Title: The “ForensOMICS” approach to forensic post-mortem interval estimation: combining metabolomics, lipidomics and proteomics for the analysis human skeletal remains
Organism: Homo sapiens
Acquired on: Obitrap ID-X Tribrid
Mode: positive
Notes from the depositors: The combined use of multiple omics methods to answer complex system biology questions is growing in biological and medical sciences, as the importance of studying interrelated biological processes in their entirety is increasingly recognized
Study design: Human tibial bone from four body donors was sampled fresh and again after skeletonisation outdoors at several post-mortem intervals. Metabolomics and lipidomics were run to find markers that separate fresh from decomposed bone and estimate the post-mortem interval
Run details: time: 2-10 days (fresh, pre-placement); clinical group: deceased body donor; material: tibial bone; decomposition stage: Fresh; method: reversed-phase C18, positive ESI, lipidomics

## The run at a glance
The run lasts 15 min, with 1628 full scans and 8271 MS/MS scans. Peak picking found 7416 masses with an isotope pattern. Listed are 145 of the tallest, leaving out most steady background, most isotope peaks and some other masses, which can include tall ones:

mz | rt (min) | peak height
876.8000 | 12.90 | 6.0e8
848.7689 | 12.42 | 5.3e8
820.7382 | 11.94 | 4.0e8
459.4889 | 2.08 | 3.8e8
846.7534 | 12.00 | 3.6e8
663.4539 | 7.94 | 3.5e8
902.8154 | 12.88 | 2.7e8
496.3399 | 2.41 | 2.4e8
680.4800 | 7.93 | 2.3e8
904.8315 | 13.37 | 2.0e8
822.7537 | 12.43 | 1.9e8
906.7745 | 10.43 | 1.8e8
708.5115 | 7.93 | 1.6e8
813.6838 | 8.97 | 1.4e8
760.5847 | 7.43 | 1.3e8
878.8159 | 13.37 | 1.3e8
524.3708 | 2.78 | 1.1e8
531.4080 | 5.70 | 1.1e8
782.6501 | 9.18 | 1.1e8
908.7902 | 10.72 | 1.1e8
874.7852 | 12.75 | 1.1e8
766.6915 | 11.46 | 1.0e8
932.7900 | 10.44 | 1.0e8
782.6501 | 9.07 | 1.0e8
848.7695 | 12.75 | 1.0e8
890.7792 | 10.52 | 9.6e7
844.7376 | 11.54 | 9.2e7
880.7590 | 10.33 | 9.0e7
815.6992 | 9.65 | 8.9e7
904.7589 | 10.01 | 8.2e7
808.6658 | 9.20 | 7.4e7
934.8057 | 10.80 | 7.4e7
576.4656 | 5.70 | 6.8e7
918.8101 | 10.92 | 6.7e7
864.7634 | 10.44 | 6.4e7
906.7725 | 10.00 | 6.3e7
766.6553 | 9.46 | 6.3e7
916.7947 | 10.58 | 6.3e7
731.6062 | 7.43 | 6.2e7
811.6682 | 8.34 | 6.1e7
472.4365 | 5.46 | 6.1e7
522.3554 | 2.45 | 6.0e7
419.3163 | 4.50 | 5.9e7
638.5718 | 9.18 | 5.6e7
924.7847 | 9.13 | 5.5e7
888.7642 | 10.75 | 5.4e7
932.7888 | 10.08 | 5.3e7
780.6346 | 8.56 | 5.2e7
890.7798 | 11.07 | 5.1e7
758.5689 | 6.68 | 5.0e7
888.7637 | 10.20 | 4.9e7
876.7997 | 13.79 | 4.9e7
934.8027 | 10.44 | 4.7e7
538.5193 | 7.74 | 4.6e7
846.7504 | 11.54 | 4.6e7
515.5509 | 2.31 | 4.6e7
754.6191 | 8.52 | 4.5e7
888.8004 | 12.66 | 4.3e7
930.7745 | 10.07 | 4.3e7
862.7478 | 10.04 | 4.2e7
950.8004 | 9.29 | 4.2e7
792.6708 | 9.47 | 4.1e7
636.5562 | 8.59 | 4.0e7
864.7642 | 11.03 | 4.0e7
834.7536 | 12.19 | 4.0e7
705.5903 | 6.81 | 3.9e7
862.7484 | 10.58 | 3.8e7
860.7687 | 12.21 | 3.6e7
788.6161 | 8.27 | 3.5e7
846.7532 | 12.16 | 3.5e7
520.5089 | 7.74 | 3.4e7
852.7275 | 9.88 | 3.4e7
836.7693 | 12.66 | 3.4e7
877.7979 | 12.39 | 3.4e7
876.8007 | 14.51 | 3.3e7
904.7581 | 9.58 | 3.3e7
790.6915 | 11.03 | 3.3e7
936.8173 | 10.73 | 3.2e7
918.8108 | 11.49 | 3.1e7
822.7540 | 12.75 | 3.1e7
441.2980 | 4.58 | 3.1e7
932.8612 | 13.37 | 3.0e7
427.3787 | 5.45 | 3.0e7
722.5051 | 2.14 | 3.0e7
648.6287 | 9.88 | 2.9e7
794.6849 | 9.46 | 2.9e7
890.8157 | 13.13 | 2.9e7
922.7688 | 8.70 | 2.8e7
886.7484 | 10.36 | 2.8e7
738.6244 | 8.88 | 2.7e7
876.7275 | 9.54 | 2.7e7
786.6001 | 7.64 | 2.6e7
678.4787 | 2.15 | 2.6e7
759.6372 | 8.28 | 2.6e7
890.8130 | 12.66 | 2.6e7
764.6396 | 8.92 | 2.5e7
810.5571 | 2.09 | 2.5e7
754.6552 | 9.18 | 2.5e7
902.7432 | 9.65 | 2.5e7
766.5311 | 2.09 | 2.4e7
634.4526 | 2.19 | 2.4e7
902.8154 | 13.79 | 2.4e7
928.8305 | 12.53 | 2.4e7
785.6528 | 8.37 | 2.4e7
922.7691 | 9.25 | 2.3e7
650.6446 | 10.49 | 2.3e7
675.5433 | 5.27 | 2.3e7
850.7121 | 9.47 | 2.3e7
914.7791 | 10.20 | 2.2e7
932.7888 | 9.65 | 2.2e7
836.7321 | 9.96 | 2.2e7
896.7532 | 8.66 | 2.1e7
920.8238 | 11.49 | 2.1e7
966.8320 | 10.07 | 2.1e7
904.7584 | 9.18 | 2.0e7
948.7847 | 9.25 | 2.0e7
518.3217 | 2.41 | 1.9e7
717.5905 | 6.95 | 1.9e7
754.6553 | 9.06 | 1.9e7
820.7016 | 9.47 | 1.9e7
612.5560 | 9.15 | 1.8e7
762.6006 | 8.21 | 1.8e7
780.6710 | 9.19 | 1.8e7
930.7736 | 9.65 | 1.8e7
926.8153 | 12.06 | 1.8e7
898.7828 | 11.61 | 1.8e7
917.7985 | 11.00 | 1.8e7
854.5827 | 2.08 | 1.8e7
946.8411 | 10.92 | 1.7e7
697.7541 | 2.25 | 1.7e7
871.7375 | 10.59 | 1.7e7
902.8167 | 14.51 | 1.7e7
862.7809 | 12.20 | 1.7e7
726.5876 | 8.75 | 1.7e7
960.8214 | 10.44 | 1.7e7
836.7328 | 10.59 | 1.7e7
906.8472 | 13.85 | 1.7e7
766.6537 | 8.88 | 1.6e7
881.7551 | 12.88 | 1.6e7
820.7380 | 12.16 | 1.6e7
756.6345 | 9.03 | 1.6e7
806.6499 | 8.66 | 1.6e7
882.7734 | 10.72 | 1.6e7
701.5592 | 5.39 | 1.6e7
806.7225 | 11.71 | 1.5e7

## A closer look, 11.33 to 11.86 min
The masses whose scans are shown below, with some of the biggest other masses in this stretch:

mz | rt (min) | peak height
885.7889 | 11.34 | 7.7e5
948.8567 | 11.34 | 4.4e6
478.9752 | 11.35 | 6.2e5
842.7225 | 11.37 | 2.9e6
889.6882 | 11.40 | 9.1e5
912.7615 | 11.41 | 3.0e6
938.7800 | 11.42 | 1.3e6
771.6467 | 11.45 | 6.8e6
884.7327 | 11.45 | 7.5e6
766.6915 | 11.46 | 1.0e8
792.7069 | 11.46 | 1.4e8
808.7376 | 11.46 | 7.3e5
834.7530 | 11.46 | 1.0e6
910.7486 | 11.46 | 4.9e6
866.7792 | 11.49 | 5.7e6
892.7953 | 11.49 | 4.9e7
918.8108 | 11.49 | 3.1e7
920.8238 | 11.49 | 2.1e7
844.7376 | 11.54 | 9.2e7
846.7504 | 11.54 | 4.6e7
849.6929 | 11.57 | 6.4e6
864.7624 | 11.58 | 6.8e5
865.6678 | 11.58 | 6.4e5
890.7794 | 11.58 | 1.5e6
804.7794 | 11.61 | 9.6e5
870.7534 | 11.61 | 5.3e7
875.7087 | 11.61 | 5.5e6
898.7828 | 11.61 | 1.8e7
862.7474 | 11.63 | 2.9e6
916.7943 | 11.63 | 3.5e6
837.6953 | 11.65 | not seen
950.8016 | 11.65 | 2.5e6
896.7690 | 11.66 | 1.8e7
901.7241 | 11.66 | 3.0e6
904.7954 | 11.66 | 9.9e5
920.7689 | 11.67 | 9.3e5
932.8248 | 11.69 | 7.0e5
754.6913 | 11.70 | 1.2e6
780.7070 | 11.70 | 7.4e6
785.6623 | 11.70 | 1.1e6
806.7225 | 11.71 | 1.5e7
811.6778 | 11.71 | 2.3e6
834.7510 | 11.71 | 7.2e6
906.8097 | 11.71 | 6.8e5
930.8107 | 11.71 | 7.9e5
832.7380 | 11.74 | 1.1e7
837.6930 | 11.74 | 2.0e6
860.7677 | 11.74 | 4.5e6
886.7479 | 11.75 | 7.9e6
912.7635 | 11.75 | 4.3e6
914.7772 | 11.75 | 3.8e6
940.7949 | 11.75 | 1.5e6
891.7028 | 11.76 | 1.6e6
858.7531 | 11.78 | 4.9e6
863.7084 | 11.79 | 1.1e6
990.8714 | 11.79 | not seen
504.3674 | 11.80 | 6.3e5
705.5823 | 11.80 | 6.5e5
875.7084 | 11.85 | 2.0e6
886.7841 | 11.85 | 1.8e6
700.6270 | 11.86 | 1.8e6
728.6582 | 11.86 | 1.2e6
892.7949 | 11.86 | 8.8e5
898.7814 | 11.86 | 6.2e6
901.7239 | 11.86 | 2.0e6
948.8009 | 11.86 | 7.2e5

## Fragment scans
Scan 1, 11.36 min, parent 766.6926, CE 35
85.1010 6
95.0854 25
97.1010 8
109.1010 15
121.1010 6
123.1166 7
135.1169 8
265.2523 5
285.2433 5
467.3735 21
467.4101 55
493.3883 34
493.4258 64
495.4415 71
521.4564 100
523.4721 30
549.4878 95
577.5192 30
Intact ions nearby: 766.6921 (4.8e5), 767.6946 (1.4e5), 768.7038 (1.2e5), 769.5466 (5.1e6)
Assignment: Level 3: TG 44:1 | C47H88O6 | [M+NH4]+.
Fragment ions: 577.5192 C37H69O4+; 549.4878 C35H65O4+; 523.4721 C33H63O4+; 521.4564 C33H61O4+; 495.4415 C31H59O4+; 493.4258 C31H57O4+; 467.4101 C29H55O4+; 467.3735 C28H51O5+; 265.2523 C18H33O+; 135.1169 C10H15+; 123.1166 C9H15+; 121.1010 C9H13+; 109.1010 C8H13+; 97.1010 C7H13+; 95.0854 C7H11+; 85.1010 C6H13+

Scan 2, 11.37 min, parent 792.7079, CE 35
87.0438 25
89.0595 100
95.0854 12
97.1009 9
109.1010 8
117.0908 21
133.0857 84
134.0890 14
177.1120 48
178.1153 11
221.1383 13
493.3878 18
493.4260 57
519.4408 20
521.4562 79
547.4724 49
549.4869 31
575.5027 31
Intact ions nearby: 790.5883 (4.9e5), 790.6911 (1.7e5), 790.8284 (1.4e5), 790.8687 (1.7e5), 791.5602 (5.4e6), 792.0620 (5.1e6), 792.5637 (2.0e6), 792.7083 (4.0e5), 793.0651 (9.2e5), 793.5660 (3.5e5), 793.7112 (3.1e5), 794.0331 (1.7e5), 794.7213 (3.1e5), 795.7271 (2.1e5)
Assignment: Tentative composition C49H94NO6+.
Fragment ions: 575.5027 C37H67O4+; 549.4869 C35H65O4+; 547.4724 C35H63O4+; 521.4562 C33H61O4+; 519.4408 C33H59O4+; 493.4260 C31H57O4+; 493.3878 C30H53O5+; 117.0908 C6H13O2+; 109.1010 C8H13+; 97.1009 C7H13+; 95.0854 C7H11+; 87.0438 C4H7O2+

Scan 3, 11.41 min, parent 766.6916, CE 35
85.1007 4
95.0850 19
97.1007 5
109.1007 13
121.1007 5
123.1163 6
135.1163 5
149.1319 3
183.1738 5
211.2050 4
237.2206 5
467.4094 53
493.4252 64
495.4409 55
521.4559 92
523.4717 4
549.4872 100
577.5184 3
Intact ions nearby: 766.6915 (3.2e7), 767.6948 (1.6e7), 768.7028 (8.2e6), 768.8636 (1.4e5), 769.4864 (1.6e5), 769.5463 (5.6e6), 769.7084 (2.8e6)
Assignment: Lipid: TG 44:1 (C47H88O6, [M+NH4]+).
Fragment ions: 549.4872 C35H65O4+; 523.4717 C33H63O4+; 521.4559 C33H61O4+; 495.4409 C31H59O4+; 493.4252 C31H57O4+; 467.4094 C29H55O4+; 237.2206 C16H29O+; 183.1738 C12H23O+; 135.1163 C10H15+; 123.1163 C9H15+; 121.1007 C9H13+; 109.1007 C8H13+; 97.1007 C7H13+; 95.0850 C7H11+; 85.1007 C6H13+

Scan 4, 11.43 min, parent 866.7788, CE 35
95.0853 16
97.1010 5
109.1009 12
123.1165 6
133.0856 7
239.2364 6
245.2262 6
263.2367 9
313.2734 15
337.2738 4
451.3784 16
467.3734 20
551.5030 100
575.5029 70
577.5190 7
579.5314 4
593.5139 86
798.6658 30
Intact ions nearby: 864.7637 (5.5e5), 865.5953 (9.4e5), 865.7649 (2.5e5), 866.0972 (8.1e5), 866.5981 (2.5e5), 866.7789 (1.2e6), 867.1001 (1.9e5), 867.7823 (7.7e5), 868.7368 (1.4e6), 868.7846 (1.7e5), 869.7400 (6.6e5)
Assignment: Tentative composition C53H104NO7+.
Fragment ions: 593.5139 C37H69O5+; 579.5314 C37H71O4+; 577.5190 C37H69O4+; 551.5030 C35H67O4+; 467.3734 C28H51O5+; 451.3784 C28H51O4+; 313.2734 C19H37O3+; 263.2367 C18H31O+; 245.2262 C18H29+; 239.2364 C16H31O+; 123.1165 C9H15+; 109.1009 C8H13+; 97.1010 C7H13+; 95.0853 C7H11+

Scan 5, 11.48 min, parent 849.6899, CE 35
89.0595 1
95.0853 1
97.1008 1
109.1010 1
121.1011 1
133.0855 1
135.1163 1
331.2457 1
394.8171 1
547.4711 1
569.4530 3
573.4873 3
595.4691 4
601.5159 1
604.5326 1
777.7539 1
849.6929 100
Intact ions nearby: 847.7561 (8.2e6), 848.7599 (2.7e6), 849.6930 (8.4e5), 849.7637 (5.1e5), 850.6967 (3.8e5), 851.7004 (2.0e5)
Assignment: Tentative composition C53H94NaO6+.
Fragment ions: 849.6929 C53H94NaO6+ (precursor); 573.4873 C37H65O4+; 547.4711 C35H63O4+; 135.1163 C10H15+; 121.1011 C9H13+; 109.1010 C8H13+; 97.1008 C7H13+; 95.0853 C7H11+

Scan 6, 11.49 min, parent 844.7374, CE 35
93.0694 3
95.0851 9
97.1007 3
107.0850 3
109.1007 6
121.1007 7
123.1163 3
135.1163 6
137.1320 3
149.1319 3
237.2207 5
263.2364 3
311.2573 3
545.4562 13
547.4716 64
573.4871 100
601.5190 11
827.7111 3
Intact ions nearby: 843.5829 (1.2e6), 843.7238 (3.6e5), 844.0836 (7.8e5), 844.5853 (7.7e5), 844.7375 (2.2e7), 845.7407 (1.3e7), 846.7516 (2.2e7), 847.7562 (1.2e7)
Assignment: Elutes with scan 5, and together they fit one molecule, C53H94O6, as [M+Na]+ there and [M+NH4]+ here. triacylglycerol; TG 50:4; C53H94O6; [M+NH4]+.
Fragment ions: 601.5190 C39H69O4+; 573.4871 C37H65O4+; 547.4716 C35H63O4+; 545.4562 C35H61O4+; 237.2207 C16H29O+; 135.1163 C10H15+; 121.1007 C9H13+; 109.1007 C8H13+; 95.0851 C7H11+

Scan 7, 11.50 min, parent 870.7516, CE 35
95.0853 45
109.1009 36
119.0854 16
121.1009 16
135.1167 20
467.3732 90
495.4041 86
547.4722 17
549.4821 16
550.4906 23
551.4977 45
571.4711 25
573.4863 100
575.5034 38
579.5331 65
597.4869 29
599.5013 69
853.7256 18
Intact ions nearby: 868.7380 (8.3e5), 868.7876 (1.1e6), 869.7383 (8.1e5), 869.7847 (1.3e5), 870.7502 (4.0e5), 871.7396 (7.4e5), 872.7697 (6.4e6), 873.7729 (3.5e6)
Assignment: Lipid: TG 52:5 (C55H96O6, [M+NH4]+). Sum composition; the individual chains are not resolved.
Fragment ions: 853.7256 C55H97O6+ (loss of NH3); 599.5013 C39H67O4+; 597.4869 C39H65O4+; 579.5331 C37H71O4+; 575.5034 C37H67O4+; 573.4863 C37H65O4+; 571.4711 C37H63O4+; 547.4722 C35H63O4+; 495.4041 C30H55O5+; 467.3732 C28H51O5+; 135.1167 C10H15+; 121.1009 C9H13+; 119.0854 C9H11+; 109.1009 C8H13+; 95.0853 C7H11+

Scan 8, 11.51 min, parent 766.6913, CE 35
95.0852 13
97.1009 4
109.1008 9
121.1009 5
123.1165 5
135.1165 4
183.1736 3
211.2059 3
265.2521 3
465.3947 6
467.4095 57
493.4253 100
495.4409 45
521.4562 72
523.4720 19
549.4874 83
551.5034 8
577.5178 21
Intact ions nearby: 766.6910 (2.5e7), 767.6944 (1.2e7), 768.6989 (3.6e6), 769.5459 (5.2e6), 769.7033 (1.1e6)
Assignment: [M+NH4]+ of TG 44:1, C47H88O6 (rule-based lipid annotation). Sum composition; the individual chains are not resolved.
Fragment ions: 577.5178 C37H69O4+; 551.5034 C35H67O4+; 549.4874 C35H65O4+; 523.4720 C33H63O4+; 521.4562 C33H61O4+; 495.4409 C31H59O4+; 493.4253 C31H57O4+; 467.4095 C29H55O4+; 465.3947 C29H53O4+; 135.1165 C10H15+; 123.1165 C9H15+; 121.1009 C9H13+; 109.1008 C8H13+; 95.0852 C7H11+

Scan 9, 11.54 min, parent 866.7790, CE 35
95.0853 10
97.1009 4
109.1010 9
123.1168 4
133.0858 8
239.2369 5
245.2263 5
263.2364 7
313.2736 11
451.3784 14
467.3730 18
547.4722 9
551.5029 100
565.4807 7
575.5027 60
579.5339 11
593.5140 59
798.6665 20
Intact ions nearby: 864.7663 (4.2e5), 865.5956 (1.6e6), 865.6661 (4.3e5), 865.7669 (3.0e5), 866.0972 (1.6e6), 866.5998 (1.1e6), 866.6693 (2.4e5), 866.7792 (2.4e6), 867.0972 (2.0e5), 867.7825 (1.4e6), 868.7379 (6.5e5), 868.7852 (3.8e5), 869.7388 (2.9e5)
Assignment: Tentative composition C53H104NO7+.
Fragment ions: 593.5140 C37H69O5+; 579.5339 C37H71O4+; 565.4807 C35H65O5+; 551.5029 C35H67O4+; 467.3730 C28H51O5+; 451.3784 C28H51O4+; 313.2736 C19H37O3+; 263.2364 C18H31O+; 245.2263 C18H29+; 239.2369 C16H31O+; 109.1010 C8H13+; 95.0853 C7H11+

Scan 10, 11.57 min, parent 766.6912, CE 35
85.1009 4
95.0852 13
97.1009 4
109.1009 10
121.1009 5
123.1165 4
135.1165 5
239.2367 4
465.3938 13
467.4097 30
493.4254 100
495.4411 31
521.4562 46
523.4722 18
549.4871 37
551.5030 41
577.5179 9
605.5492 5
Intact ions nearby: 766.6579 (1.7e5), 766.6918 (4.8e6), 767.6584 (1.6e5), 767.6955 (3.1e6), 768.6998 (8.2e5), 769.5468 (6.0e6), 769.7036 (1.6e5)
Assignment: Lipid: TG 44:1 (C47H88O6, [M+NH4]+).
Fragment ions: 605.5492 C39H73O4+; 577.5179 C37H69O4+; 551.5030 C35H67O4+; 549.4871 C35H65O4+; 523.4722 C33H63O4+; 521.4562 C33H61O4+; 495.4411 C31H59O4+; 493.4254 C31H57O4+; 467.4097 C29H55O4+; 465.3938 C29H53O4+; 135.1165 C10H15+; 123.1165 C9H15+; 121.1009 C9H13+; 109.1009 C8H13+; 97.1009 C7H13+; 95.0852 C7H11+; 85.1009 C6H13+

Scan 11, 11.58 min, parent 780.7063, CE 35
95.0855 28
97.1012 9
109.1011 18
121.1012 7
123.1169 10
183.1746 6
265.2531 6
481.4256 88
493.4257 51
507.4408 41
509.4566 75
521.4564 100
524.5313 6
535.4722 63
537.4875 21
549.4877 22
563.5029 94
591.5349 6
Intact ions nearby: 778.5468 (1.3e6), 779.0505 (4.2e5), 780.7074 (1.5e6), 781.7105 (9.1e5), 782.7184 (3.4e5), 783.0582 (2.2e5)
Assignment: Lipid: TG 45:1 (C48H90O6, [M+NH4]+).
Fragment ions: 591.5349 C38H71O4+; 563.5029 C36H67O4+; 549.4877 C35H65O4+; 537.4875 C34H65O4+; 535.4722 C34H63O4+; 521.4564 C33H61O4+; 509.4566 C32H61O4+; 507.4408 C32H59O4+; 493.4257 C31H57O4+; 481.4256 C30H57O4+; 265.2531 C18H33O+; 183.1746 C12H23O+; 123.1169 C9H15+; 121.1012 C9H13+; 109.1011 C8H13+; 97.1012 C7H13+; 95.0855 C7H11+

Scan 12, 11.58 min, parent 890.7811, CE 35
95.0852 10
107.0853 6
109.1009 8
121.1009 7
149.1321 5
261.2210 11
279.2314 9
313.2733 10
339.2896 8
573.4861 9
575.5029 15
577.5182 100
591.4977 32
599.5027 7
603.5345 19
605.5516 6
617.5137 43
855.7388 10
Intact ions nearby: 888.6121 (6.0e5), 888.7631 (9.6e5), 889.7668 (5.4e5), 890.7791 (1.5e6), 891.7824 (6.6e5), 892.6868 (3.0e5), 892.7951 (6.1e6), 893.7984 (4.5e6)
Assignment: Tentative composition C55H104NO7+.
Fragment ions: 855.7388 C55H99O6+ (loss of H2O + NH3); 617.5137 C39H69O5+; 605.5516 C39H73O4+; 603.5345 C39H71O4+; 591.4977 C37H67O5+; 577.5182 C37H69O4+; 575.5029 C37H67O4+; 573.4861 C37H65O4+; 339.2896 C21H39O3+; 313.2733 C19H37O3+; 279.2314 C18H31O2+; 261.2210 C18H29O+; 149.1321 C11H17+; 121.1009 C9H13+; 109.1009 C8H13+; 107.0853 C8H11+; 95.0852 C7H11+

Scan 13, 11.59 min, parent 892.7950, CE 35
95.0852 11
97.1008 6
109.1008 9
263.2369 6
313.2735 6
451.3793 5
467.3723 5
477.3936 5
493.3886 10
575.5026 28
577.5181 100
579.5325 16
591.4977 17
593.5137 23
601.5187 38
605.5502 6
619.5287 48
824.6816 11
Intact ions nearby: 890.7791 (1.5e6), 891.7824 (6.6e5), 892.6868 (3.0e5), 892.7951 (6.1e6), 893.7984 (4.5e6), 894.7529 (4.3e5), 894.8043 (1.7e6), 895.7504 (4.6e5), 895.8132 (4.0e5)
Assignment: Ion formula C55H106NO7+; adduct and structure open. Confidence 0.99.
Fragment ions: 619.5287 C39H71O5+; 605.5502 C39H73O4+; 593.5137 C37H69O5+; 591.4977 C37H67O5+; 579.5325 C37H71O4+; 577.5181 C37H69O4+; 575.5026 C37H67O4+; 493.3886 C30H53O5+; 477.3936 C30H53O4+; 467.3723 C28H51O5+; 313.2735 C19H37O3+; 263.2369 C18H31O+; 109.1008 C8H13+; 97.1008 C7H13+; 95.0852 C7H11+

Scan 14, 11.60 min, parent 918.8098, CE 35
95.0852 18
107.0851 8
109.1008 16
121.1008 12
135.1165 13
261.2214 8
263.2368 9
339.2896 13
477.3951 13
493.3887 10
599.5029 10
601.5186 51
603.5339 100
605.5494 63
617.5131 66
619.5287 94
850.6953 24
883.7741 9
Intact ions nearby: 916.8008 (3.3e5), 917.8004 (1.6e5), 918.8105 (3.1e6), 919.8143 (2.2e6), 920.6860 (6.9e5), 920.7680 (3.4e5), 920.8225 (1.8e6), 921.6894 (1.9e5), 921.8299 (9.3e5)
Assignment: Ion formula C57H108NO7+; adduct and structure open. Confidence 0.98. Class: Glycerolipids.
Fragment ions: 883.7741 C57H103O6+ (loss of H2O + NH3); 619.5287 C39H71O5+; 617.5131 C39H69O5+; 605.5494 C39H73O4+; 603.5339 C39H71O4+; 601.5186 C39H69O4+; 493.3887 C30H53O5+; 477.3951 C33H51NO+•; 339.2896 C21H39O3+; 263.2368 C18H31O+; 261.2214 C18H29O+; 135.1165 C10H15+; 121.1008 C9H13+; 109.1008 C8H13+; 107.0851 C8H11+; 95.0852 C7H11+

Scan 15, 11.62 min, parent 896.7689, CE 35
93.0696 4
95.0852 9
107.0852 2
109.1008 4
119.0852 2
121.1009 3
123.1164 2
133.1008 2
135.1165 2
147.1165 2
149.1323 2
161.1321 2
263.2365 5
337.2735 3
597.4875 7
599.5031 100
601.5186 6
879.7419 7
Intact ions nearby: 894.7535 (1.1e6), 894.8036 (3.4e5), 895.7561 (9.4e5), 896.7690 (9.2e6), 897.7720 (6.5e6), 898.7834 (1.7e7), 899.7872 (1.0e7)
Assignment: [M+NH4]+ of TG 54:6, C57H98O6 (rule-based lipid annotation).
Fragment ions: 879.7419 C57H99O6+ (loss of NH3); 601.5186 C39H69O4+; 599.5031 C39H67O4+; 597.4875 C39H65O4+; 263.2365 C18H31O+; 109.1008 C8H13+; 95.0852 C7H11+

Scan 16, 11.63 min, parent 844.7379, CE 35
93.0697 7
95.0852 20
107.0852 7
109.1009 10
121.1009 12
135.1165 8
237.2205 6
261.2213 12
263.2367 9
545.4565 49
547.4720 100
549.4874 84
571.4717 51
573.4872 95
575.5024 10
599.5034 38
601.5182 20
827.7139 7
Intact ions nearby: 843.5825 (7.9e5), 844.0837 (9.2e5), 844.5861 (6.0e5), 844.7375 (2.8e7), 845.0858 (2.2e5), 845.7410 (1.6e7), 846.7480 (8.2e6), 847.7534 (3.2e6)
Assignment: Comes out with scan 5, and together they fit one molecule, C53H94O6, as [M+Na]+ there and [M+NH4]+ here. triacylglycerol; TG 50:4; C53H94O6; [M+NH4]+.
Fragment ions: 827.7139 C53H95O6+ (loss of NH3); 601.5182 C39H69O4+; 599.5034 C39H67O4+; 575.5024 C37H67O4+; 573.4872 C37H65O4+; 571.4717 C37H63O4+; 549.4874 C35H65O4+; 547.4720 C35H63O4+; 545.4565 C35H61O4+; 263.2367 C18H31O+; 261.2213 C18H29O+; 237.2205 C16H29O+; 135.1165 C10H15+; 121.1009 C9H13+; 109.1009 C8H13+; 107.0852 C8H11+; 95.0852 C7H11+; 93.0697 C7H9+

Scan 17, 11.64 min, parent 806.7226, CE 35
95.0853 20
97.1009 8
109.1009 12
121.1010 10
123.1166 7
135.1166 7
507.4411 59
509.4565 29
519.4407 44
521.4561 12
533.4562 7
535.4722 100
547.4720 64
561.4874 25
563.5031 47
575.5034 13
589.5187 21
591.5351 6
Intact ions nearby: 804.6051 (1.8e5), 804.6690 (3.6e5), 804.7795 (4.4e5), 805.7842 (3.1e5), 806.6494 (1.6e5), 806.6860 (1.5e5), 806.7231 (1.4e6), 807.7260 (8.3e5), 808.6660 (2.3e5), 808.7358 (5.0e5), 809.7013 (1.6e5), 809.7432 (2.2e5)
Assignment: Lipid: TG 47:2 (C50H92O6, [M+NH4]+). Only the total of carbons and double bonds is known.
Fragment ions: 591.5351 C38H71O4+; 589.5187 C38H69O4+; 575.5034 C37H67O4+; 563.5031 C36H67O4+; 561.4874 C36H65O4+; 547.4720 C35H63O4+; 535.4722 C34H63O4+; 533.4562 C34H61O4+; 521.4561 C33H61O4+; 519.4407 C33H59O4+; 509.4565 C32H61O4+; 507.4411 C32H59O4+; 135.1166 C10H15+; 123.1166 C9H15+; 121.1010 C9H13+; 109.1009 C8H13+; 97.1009 C7H13+; 95.0853 C7H11+

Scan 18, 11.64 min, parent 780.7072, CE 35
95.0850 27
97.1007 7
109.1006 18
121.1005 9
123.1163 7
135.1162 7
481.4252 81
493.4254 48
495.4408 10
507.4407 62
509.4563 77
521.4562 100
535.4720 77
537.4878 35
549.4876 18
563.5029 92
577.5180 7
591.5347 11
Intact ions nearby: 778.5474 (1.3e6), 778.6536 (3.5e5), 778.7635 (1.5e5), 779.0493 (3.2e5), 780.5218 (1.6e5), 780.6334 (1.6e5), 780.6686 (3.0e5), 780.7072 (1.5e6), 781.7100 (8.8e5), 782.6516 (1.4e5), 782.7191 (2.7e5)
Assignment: Level 3: TG 45:1 | C48H90O6 | [M+NH4]+.
Fragment ions: 591.5347 C38H71O4+; 577.5180 C37H69O4+; 563.5029 C36H67O4+; 549.4876 C35H65O4+; 537.4878 C34H65O4+; 535.4720 C34H63O4+; 521.4562 C33H61O4+; 509.4563 C32H61O4+; 507.4407 C32H59O4+; 495.4408 C31H59O4+; 493.4254 C31H57O4+; 481.4252 C30H57O4+; 135.1162 C10H15+; 123.1163 C9H15+; 121.1005 C9H13+; 109.1006 C8H13+; 97.1007 C7H13+; 95.0850 C7H11+

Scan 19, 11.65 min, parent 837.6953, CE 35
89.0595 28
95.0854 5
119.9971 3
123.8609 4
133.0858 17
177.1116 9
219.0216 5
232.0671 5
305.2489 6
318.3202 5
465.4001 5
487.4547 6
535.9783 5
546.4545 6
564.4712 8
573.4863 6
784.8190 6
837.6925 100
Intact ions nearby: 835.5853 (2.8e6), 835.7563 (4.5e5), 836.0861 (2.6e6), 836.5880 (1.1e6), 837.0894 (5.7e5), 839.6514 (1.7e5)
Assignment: Tentative composition C52H94NaO6+.
Fragment ions: 837.6925 C52H94NaO6+ (precursor); 95.0854 C7H11+

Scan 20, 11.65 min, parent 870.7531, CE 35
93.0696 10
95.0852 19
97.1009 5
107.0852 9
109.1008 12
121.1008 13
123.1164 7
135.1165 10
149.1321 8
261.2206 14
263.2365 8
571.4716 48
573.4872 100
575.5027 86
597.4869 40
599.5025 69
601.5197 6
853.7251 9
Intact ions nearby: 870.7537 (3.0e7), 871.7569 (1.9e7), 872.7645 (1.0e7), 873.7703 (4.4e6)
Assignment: Level 3: TG 52:5 | C55H96O6 | [M+NH4]+.
Fragment ions: 853.7251 C55H97O6+ (loss of NH3); 601.5197 C39H69O4+; 599.5025 C39H67O4+; 597.4869 C39H65O4+; 575.5027 C37H67O4+; 573.4872 C37H65O4+; 571.4716 C37H63O4+; 263.2365 C18H31O+; 261.2206 C18H29O+; 149.1321 C11H17+; 135.1165 C10H15+; 123.1164 C9H15+; 121.1008 C9H13+; 109.1008 C8H13+; 107.0852 C8H11+; 97.1009 C7H13+; 95.0852 C7H11+; 93.0696 C7H9+

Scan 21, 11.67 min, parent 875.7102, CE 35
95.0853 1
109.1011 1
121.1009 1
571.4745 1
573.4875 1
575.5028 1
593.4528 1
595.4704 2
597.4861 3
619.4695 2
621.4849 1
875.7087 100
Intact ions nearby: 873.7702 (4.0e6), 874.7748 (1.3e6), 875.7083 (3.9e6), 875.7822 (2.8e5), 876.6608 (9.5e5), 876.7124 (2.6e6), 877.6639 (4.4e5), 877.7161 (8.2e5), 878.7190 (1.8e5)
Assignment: Comes out with scan 7, and the two masses fit one molecule, C55H96O6, as [M+NH4]+ there and [M+Na]+ here. That would make the ion C55H96NaO6+.
Fragment ions: 875.7087 C55H96NaO6+ (precursor); 619.4695 C39H64NaO4+; 575.5028 C37H67O4+; 573.4875 C37H65O4+; 121.1009 C9H13+; 109.1011 C8H13+; 95.0853 C7H11+

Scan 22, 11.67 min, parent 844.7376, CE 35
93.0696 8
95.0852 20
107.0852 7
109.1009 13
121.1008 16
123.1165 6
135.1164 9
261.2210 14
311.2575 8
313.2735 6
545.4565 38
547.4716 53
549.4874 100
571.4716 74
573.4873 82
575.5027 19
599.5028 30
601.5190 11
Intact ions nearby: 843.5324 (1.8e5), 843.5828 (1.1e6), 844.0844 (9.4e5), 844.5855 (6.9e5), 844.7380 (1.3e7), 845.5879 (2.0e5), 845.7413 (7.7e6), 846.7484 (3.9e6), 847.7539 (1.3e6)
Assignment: Comes out with scan 5, and together they fit one molecule, C53H94O6, as [M+Na]+ there and [M+NH4]+ here. triacylglycerol; TG 50:4; C53H94O6; [M+NH4]+. Sum composition; the individual chains are not resolved.
Fragment ions: 601.5190 C39H69O4+; 599.5028 C39H67O4+; 575.5027 C37H67O4+; 573.4873 C37H65O4+; 571.4716 C37H63O4+; 549.4874 C35H65O4+; 547.4716 C35H63O4+; 545.4565 C35H61O4+; 313.2735 C19H37O3+; 311.2575 C19H35O3+; 261.2210 C18H29O+; 135.1164 C10H15+; 123.1165 C9H15+; 121.1008 C9H13+; 109.1009 C8H13+; 107.0852 C8H11+; 95.0852 C7H11+; 93.0696 C7H9+

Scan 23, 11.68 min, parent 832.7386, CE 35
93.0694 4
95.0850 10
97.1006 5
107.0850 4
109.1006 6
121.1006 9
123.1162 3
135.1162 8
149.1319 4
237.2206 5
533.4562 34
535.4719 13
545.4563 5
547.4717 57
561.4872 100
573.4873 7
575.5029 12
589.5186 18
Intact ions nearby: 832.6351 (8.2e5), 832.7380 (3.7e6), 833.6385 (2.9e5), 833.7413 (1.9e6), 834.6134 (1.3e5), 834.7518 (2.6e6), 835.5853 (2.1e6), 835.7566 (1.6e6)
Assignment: Lipid: TG 49:3 (C52H94O6, [M+NH4]+).
Fragment ions: 589.5186 C38H69O4+; 575.5029 C37H67O4+; 573.4873 C37H65O4+; 561.4872 C36H65O4+; 547.4717 C35H63O4+; 545.4563 C35H61O4+; 535.4719 C34H63O4+; 533.4562 C34H61O4+; 237.2206 C16H29O+; 149.1319 C11H17+; 135.1162 C10H15+; 121.1006 C9H13+; 109.1006 C8H13+; 97.1006 C7H13+; 95.0850 C7H11+

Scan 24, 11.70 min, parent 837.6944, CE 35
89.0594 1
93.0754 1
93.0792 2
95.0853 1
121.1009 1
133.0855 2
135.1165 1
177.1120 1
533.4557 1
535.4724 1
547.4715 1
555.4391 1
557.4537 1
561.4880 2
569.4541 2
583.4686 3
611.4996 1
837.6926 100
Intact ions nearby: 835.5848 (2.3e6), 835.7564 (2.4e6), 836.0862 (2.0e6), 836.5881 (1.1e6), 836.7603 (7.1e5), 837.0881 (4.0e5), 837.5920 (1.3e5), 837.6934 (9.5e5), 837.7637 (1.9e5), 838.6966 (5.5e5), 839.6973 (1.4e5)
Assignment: Comes out with scan 23, and the two masses fit one molecule, C52H94O6, as [M+NH4]+ there and [M+Na]+ here. So this ion is probably C52H94NaO6+.
Fragment ions: 837.6926 C52H94NaO6+ (precursor); 561.4880 C36H65O4+; 547.4715 C35H63O4+; 535.4724 C34H63O4+; 533.4557 C34H61O4+; 135.1165 C10H15+; 121.1009 C9H13+; 95.0853 C7H11+

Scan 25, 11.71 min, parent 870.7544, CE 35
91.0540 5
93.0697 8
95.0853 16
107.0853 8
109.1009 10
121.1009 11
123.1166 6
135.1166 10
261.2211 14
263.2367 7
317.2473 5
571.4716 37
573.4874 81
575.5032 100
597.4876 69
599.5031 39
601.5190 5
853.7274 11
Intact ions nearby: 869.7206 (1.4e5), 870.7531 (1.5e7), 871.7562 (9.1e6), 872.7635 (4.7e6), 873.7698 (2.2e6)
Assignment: Lipid: TG 52:5 (C55H96O6, [M+NH4]+). Only the total of carbons and double bonds is known.
Fragment ions: 853.7274 C55H97O6+ (loss of NH3); 601.5190 C39H69O4+; 599.5031 C39H67O4+; 597.4876 C39H65O4+; 575.5032 C37H67O4+; 573.4874 C37H65O4+; 571.4716 C37H63O4+; 317.2473 C21H33O2+; 263.2367 C18H31O+; 261.2211 C18H29O+; 135.1166 C10H15+; 123.1166 C9H15+; 121.1009 C9H13+; 109.1009 C8H13+; 107.0853 C8H11+; 95.0853 C7H11+; 93.0697 C7H9+; 91.0540 C7H7+

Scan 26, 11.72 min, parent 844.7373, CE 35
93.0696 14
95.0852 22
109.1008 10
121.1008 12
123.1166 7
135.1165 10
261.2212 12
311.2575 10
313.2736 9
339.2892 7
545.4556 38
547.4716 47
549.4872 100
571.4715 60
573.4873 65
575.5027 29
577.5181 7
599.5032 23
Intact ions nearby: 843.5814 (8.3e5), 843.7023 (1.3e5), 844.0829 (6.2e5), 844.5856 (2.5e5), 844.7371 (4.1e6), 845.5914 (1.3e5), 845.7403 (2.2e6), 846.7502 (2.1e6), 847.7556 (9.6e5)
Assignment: This mass peaks at the same time as that of scan 5, and together they fit one molecule, C53H94O6, as [M+Na]+ there and [M+NH4]+ here. triacylglycerol; TG 50:4; C53H94O6; [M+NH4]+. Sum composition; the individual chains are not resolved.
Fragment ions: 599.5032 C39H67O4+; 577.5181 C37H69O4+; 575.5027 C37H67O4+; 573.4873 C37H65O4+; 571.4715 C37H63O4+; 549.4872 C35H65O4+; 547.4716 C35H63O4+; 545.4556 C35H61O4+; 339.2892 C21H39O3+; 313.2736 C19H37O3+; 311.2575 C19H35O3+; 261.2212 C18H29O+; 135.1165 C10H15+; 123.1166 C9H15+; 121.1008 C9H13+; 109.1008 C8H13+; 95.0852 C7H11+; 93.0696 C7H9+

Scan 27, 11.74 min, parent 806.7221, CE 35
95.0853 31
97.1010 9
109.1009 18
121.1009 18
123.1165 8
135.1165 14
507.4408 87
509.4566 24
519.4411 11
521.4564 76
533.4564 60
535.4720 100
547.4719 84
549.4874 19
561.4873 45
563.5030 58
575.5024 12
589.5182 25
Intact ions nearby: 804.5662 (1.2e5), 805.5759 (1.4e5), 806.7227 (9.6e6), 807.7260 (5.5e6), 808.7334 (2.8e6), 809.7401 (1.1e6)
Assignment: triacylglycerol; TG 47:2; C50H92O6; [M+NH4]+.
Fragment ions: 589.5182 C38H69O4+; 575.5024 C37H67O4+; 563.5030 C36H67O4+; 561.4873 C36H65O4+; 549.4874 C35H65O4+; 547.4719 C35H63O4+; 535.4720 C34H63O4+; 533.4564 C34H61O4+; 521.4564 C33H61O4+; 519.4411 C33H59O4+; 509.4566 C32H61O4+; 507.4408 C32H59O4+; 135.1165 C10H15+; 123.1165 C9H15+; 121.1009 C9H13+; 109.1009 C8H13+; 97.1010 C7H13+; 95.0853 C7H11+

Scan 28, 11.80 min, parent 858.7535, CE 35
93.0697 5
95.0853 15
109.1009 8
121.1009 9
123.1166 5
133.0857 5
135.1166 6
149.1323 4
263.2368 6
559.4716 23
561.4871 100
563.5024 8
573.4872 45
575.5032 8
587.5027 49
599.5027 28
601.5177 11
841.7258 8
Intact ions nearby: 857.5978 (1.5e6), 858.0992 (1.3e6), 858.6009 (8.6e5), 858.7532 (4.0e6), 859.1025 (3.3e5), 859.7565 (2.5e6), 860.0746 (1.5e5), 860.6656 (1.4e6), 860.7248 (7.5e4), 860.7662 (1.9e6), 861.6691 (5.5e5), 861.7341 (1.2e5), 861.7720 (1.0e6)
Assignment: Level 3: TG 51:4 | C54H96O6 | [M+NH4]+.
Fragment ions: 841.7258 C54H97O6+ (loss of NH3); 601.5177 C39H69O4+; 599.5027 C39H67O4+; 587.5027 C38H67O4+; 575.5032 C37H67O4+; 573.4872 C37H65O4+; 563.5024 C36H67O4+; 561.4871 C36H65O4+; 559.4716 C36H63O4+; 263.2368 C18H31O+; 149.1323 C11H17+; 135.1166 C10H15+; 123.1166 C9H15+; 121.1009 C9H13+; 109.1009 C8H13+; 95.0853 C7H11+; 93.0697 C7H9+

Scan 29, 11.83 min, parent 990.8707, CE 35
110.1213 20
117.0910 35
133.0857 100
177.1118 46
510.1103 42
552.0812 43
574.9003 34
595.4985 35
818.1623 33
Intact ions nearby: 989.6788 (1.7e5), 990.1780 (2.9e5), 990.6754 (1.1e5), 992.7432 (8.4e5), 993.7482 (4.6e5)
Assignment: Low-mass fragments fit 117.0910 C6H13O2+. No formula scored well. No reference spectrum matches.

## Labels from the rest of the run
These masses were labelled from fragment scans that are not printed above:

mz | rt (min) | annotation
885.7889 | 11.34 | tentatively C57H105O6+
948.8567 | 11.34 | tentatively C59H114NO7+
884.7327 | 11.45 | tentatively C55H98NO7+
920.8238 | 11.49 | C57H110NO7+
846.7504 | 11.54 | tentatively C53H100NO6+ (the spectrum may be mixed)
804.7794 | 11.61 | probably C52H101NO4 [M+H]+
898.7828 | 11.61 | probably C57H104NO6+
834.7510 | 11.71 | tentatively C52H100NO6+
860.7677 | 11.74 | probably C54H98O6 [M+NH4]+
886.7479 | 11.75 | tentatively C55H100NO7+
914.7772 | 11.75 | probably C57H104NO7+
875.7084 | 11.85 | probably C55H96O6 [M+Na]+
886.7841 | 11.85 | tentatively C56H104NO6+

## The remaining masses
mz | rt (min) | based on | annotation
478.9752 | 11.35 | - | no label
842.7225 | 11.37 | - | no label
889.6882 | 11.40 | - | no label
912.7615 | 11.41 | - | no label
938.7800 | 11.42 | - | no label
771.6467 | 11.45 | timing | probably [M+Na]+ of the molecule that gives 766.6915 (TG 44:1)
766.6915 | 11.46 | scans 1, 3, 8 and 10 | TG 44:1, C47H88O6 [M+NH4]+
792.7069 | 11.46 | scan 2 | tentatively C49H94NO6+
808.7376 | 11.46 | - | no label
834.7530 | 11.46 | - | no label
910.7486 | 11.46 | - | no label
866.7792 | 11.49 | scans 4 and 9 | tentatively C53H104NO7+
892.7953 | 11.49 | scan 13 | C55H106NO7+
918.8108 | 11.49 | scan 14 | C57H108NO7+
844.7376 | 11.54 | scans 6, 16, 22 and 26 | TG 50:4, C53H94O6 [M+NH4]+
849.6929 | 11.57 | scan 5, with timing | probably [M+Na]+ of the molecule that gives 844.7376 (TG 50:4)
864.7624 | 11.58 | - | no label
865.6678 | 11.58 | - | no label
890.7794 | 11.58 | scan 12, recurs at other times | tentatively C55H104NO7+ (perhaps background, or a peak's tail)
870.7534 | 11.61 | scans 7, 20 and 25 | TG 52:5, C55H96O6 [M+NH4]+
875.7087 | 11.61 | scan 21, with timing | probably [M+Na]+ of the molecule that gives 870.7534 (TG 52:5)
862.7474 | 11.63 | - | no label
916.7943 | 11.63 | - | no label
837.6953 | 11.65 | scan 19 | tentatively C52H94NaO6+ (not in the survey scan, so doubtful)
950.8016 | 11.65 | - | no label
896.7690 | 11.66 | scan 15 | TG 54:6, C57H98O6 [M+NH4]+
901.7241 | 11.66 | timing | probably [M+Na]+ of the molecule that gives 896.7690 (TG 54:6)
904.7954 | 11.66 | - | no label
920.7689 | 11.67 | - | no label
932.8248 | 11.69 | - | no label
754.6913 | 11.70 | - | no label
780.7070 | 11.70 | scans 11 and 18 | TG 45:1, C48H90O6 [M+NH4]+
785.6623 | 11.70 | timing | probably [M+Na]+ of the molecule that gives 780.7070 (TG 45:1)
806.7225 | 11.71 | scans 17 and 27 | TG 47:2, C50H92O6 [M+NH4]+
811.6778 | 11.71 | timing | probably [M+Na]+ of the molecule that gives 806.7225 (TG 47:2)
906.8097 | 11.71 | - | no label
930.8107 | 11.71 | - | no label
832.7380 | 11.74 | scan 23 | TG 49:3, C52H94O6 [M+NH4]+
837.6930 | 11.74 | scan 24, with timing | probably [M+Na]+ of the molecule that gives 832.7380 (TG 49:3)
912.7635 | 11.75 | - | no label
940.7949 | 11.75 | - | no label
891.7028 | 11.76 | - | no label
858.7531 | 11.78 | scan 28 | TG 51:4, C54H96O6 [M+NH4]+
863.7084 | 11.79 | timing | probably [M+Na]+ of the molecule that gives 858.7531 (TG 51:4)
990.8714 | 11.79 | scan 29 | no label
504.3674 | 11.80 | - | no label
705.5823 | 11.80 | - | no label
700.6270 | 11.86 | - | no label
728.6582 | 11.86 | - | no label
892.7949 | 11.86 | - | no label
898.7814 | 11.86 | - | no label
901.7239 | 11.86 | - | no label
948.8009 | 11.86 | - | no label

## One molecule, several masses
- At 11.46 min, 2 masses probably come from one molecule, TG 44:1 (C47H88O6): 766.6915 [M+NH4]+ and 771.6467 [M+Na]+.
- At 11.54 min, 2 masses probably come from one molecule, TG 50:4 (C53H94O6): 844.7376 [M+NH4]+ and 849.6929 [M+Na]+.
- At 11.61 min, 2 masses probably come from one molecule, TG 52:5 (C55H96O6): 870.7534 [M+NH4]+ and 875.7087 [M+Na]+.
- At 11.66 min, 2 masses probably come from one molecule, TG 54:6 (C57H98O6): 896.7690 [M+NH4]+ and 901.7241 [M+Na]+.
- At 11.70 min, 2 masses probably come from one molecule, TG 45:1 (C48H90O6): 780.7070 [M+NH4]+ and 785.6623 [M+Na]+.
- At 11.71 min, 2 masses probably come from one molecule, TG 47:2 (C50H92O6): 806.7225 [M+NH4]+ and 811.6778 [M+Na]+.
- At 11.74 min, 2 masses probably come from one molecule, TG 49:3 (C52H94O6): 832.7380 [M+NH4]+ and 837.6930 [M+Na]+.
- At 11.78 min, 2 masses probably come from one molecule, TG 51:4 (C54H96O6): 858.7531 [M+NH4]+ and 863.7084 [M+Na]+.